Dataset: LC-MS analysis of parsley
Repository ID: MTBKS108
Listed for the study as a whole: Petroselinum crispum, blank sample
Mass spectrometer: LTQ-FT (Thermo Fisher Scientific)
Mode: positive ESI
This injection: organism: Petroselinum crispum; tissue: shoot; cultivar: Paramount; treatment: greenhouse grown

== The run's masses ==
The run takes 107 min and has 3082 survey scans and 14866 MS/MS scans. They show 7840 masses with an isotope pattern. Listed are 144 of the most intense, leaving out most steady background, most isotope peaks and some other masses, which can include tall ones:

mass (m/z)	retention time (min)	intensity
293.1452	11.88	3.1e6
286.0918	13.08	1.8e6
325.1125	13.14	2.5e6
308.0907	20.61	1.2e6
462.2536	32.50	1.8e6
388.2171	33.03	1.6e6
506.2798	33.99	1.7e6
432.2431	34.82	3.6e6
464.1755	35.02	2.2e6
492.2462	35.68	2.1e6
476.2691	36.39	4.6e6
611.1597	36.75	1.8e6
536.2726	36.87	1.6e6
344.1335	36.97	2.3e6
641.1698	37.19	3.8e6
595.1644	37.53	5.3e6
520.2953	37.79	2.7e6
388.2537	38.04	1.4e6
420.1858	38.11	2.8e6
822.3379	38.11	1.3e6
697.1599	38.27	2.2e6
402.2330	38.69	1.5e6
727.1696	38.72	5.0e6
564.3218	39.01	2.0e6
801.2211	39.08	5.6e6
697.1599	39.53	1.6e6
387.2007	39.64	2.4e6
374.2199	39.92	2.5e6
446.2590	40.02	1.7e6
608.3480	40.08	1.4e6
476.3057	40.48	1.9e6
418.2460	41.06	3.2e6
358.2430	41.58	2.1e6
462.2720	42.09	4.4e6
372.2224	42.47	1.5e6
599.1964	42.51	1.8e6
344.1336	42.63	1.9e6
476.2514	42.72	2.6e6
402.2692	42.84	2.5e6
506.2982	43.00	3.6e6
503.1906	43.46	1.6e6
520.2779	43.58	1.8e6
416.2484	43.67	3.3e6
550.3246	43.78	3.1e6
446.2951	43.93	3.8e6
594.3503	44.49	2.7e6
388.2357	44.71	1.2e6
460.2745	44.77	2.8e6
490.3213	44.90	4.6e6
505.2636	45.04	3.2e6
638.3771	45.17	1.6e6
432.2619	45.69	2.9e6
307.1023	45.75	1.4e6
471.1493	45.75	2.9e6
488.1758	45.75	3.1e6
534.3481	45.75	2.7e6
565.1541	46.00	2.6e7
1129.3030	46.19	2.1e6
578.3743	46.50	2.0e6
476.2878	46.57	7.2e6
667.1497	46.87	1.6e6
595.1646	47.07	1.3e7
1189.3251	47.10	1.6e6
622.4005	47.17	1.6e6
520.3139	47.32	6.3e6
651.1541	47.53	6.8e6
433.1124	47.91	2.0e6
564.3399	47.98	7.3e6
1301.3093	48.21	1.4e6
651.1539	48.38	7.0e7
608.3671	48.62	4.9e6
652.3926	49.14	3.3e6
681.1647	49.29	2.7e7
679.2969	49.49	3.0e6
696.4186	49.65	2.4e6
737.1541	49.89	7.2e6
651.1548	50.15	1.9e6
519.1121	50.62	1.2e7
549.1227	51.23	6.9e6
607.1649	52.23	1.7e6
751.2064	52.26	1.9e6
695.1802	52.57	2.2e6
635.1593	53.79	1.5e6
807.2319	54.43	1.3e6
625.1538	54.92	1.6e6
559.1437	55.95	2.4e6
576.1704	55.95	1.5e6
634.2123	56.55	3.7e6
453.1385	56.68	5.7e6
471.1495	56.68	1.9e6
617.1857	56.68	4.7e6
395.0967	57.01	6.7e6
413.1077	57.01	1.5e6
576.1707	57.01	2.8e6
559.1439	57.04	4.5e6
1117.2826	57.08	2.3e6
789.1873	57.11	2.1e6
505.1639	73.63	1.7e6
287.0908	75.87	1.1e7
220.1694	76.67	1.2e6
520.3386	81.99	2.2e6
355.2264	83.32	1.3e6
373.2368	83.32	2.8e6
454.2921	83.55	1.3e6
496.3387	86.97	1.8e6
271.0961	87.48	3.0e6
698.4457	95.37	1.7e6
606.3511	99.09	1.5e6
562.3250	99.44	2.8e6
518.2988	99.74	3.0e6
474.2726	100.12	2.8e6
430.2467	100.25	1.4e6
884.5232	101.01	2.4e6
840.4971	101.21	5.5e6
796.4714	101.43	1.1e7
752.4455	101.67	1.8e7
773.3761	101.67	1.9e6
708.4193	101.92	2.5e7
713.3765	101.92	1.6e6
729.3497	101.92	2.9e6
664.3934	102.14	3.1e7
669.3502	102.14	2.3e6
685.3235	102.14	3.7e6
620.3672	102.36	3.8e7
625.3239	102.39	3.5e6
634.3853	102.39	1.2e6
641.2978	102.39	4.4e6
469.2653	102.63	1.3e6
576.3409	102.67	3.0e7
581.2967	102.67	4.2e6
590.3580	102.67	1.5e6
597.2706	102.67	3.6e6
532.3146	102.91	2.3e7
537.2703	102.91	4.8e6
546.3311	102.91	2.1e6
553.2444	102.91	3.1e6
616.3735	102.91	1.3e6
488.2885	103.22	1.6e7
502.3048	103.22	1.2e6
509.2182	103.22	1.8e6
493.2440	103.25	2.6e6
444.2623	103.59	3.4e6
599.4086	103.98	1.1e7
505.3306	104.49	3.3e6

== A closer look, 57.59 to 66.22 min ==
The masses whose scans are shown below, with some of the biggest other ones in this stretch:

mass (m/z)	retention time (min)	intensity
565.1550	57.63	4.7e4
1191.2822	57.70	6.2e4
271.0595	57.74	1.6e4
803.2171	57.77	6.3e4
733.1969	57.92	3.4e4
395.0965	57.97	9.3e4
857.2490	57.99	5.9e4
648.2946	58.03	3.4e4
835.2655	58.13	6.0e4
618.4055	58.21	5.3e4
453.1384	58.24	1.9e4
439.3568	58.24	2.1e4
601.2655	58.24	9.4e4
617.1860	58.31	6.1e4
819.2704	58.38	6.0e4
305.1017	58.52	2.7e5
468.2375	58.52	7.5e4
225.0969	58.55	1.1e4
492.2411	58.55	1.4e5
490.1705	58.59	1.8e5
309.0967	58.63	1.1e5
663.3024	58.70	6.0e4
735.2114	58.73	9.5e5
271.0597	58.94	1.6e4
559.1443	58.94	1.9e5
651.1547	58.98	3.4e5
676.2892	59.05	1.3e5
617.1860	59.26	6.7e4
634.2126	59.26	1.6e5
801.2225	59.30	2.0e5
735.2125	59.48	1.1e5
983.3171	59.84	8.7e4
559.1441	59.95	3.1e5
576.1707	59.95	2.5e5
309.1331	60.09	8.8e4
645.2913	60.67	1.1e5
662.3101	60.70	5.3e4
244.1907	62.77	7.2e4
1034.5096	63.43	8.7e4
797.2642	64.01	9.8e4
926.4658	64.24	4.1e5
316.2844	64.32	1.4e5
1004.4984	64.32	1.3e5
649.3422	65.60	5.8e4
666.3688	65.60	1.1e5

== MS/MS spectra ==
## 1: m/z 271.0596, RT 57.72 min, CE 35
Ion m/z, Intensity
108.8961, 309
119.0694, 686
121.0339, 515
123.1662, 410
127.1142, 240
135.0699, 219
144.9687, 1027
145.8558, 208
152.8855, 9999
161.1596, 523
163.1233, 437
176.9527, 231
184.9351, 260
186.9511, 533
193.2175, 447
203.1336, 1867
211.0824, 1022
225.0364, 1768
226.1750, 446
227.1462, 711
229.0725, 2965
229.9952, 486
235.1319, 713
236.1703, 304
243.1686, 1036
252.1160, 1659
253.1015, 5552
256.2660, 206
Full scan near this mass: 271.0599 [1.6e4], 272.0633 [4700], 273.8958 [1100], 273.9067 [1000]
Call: The ion is C15H11O5+. Possibly formed in the source.

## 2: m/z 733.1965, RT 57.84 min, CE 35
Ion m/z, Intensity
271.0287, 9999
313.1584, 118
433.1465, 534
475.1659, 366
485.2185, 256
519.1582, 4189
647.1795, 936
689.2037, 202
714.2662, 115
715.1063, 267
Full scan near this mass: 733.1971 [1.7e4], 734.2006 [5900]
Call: Ranked ion formulas (unconfirmed): C28H38N4O17P+, score 0.13.

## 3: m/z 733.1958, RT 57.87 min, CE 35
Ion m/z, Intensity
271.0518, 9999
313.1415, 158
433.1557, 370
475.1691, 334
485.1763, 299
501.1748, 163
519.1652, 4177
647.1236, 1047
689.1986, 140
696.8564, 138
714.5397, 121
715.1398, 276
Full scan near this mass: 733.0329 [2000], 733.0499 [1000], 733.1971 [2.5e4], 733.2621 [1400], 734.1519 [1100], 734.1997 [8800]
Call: Ranked ion formulas (unconfirmed): C28H38N4O17P+, score 0.18.

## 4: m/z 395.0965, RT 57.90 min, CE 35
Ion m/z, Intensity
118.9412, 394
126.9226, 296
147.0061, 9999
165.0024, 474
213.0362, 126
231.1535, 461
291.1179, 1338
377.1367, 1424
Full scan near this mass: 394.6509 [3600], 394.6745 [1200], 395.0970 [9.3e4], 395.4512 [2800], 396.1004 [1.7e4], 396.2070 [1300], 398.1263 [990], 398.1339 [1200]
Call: Ranked ion formulas (unconfirmed): C12H20N4O9P+, score 0.24.

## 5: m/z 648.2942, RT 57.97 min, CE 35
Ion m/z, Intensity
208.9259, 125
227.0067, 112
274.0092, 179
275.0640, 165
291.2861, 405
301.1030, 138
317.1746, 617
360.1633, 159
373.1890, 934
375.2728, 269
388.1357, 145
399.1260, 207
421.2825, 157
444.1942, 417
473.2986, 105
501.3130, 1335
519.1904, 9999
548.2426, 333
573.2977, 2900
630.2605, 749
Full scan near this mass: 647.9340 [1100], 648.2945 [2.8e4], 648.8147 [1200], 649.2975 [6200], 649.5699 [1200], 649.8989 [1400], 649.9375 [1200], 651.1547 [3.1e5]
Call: Ranked ion formulas (unconfirmed): C32H46N3O9S+, score 0.08.

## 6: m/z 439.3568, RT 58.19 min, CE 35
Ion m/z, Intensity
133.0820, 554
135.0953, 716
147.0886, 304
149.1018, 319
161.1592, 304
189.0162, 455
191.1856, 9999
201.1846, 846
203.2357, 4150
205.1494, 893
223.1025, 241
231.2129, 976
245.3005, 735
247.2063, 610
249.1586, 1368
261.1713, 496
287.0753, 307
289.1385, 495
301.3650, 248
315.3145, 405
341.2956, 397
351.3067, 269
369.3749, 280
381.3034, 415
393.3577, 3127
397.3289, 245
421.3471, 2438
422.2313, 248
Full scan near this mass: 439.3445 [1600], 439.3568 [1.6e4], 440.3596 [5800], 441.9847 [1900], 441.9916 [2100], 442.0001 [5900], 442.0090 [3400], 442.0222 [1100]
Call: Ion formula probably C30H47O2+. The call may need more than this one scan. Much of the strong signal is not assigned to this ion.

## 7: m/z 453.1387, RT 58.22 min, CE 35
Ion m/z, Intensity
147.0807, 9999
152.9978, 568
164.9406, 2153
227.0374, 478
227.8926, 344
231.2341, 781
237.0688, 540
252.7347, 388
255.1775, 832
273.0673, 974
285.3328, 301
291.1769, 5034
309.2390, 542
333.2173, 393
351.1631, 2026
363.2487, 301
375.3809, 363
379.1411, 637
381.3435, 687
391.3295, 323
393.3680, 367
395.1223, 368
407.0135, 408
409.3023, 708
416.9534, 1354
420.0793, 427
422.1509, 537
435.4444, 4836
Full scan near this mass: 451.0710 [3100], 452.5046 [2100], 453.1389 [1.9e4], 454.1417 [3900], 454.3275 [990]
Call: Ion formula probably C21H25O11+. Much of the strong signal is not assigned to this ion.

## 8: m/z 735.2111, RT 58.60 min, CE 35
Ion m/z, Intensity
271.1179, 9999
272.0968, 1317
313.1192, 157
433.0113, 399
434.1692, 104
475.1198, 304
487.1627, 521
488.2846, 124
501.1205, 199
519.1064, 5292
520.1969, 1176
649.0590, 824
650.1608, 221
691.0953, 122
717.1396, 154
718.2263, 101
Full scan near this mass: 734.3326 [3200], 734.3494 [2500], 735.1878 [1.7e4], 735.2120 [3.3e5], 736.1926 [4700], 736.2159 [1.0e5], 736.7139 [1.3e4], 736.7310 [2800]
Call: Ranked ion formulas (unconfirmed): C28H40N4O17P+, score 0.10; C38H41O11P2+, score 0.08.

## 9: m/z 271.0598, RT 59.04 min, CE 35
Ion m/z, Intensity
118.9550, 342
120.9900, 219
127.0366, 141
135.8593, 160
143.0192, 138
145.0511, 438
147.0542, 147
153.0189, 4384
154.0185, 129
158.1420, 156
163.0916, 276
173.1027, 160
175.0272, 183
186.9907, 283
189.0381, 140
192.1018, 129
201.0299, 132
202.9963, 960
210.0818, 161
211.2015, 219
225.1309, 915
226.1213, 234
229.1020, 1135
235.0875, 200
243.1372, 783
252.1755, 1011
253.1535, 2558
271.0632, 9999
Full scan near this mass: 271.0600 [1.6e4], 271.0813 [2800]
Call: Mass differences fit C5H8 to 202.9963.

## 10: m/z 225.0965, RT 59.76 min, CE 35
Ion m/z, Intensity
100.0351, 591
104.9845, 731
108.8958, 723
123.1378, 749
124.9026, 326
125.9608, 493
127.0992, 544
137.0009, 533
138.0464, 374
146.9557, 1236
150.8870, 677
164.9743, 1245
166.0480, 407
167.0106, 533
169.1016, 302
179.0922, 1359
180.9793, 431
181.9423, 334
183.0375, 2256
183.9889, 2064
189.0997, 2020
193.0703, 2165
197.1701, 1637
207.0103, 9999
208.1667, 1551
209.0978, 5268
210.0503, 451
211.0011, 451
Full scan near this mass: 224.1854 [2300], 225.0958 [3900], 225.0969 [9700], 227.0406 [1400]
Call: Mass differences fit CH4O to 193.0703, CH2O2 to 179.0922.

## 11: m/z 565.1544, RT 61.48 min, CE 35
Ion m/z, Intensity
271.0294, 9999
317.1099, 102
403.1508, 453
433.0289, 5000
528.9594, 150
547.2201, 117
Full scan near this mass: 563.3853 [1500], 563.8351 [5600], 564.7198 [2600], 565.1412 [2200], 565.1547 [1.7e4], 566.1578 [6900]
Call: Ranked ion formulas (unconfirmed): C20H30N4O13P+, score 0.12.

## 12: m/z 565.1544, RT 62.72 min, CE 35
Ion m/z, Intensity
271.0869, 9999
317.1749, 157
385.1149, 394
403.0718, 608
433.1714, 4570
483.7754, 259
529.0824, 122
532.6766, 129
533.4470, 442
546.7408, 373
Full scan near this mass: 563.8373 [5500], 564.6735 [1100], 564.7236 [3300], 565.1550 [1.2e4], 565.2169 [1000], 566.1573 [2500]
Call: Ranked ion formulas (unconfirmed): C20H30N4O13P+, score 0.13.

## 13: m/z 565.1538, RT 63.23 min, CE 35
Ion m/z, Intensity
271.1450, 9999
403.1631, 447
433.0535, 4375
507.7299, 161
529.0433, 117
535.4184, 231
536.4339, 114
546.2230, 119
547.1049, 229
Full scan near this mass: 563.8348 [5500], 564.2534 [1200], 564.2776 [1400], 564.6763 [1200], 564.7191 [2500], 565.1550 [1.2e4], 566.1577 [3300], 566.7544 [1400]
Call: Ranked ion formulas (unconfirmed): C20H30N4O13P+, score 0.10.

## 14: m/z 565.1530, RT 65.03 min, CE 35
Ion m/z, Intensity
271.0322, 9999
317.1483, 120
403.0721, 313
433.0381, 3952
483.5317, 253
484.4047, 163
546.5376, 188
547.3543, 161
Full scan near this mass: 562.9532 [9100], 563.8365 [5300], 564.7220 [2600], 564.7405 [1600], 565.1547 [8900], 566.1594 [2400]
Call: Ranked ion formulas (unconfirmed): C21H29N2O16+, score 0.11.

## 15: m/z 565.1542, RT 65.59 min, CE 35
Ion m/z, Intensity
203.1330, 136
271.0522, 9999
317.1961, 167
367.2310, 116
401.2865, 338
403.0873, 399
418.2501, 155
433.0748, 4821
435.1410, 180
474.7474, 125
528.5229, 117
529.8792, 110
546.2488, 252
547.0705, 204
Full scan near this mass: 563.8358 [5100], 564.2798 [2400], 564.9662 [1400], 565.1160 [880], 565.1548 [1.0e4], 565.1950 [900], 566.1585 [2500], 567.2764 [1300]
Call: Ion formula probably C26H29O14+. A better scan would help confirm this.

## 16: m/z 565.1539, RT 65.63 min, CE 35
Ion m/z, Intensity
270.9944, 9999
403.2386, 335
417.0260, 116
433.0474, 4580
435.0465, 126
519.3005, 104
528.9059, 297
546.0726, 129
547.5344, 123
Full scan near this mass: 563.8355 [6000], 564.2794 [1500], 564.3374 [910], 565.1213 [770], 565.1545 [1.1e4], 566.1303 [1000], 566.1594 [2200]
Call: Ion formula probably C26H29O14+. A better scan would help confirm this. Confidence 0.81.

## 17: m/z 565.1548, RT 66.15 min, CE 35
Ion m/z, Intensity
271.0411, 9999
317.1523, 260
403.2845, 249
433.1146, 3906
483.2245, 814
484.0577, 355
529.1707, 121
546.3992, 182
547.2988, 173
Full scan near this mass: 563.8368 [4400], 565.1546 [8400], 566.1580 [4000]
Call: Ion formula probably C26H29O14+. A better scan would help confirm this.

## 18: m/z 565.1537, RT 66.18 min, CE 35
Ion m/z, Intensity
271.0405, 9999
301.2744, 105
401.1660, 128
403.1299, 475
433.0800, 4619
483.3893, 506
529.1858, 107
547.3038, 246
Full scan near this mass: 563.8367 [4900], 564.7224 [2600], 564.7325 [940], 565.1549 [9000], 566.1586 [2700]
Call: Ion formula probably C26H29O14+. A better scan would help confirm this.

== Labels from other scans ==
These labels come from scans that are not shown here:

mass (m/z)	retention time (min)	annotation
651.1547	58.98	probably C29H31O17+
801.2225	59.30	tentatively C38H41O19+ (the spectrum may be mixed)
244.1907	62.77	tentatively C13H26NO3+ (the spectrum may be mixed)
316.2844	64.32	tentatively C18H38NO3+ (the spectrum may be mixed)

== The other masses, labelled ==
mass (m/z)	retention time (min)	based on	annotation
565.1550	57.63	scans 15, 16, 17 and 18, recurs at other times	tentatively C26H29O14+ (perhaps background, or a peak's tail)
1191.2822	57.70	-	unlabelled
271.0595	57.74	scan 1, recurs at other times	probably C15H11O5+ (perhaps background, or a peak's tail)
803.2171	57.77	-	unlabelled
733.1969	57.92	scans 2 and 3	unlabelled
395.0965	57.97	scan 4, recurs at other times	unlabelled (perhaps background, or a peak's tail)
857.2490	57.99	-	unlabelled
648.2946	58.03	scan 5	unlabelled
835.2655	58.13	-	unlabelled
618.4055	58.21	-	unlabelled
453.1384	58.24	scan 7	tentatively C21H25O11+ (the spectrum may be mixed)
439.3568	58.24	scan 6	tentatively C30H47O2+ (the spectrum may be mixed)
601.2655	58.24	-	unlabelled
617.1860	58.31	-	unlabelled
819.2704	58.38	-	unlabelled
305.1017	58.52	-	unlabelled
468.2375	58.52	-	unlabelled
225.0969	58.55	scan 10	unlabelled
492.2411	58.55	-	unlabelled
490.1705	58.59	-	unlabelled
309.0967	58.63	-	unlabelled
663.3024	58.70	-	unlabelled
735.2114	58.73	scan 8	unlabelled
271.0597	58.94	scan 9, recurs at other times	unlabelled (perhaps background, or a peak's tail)
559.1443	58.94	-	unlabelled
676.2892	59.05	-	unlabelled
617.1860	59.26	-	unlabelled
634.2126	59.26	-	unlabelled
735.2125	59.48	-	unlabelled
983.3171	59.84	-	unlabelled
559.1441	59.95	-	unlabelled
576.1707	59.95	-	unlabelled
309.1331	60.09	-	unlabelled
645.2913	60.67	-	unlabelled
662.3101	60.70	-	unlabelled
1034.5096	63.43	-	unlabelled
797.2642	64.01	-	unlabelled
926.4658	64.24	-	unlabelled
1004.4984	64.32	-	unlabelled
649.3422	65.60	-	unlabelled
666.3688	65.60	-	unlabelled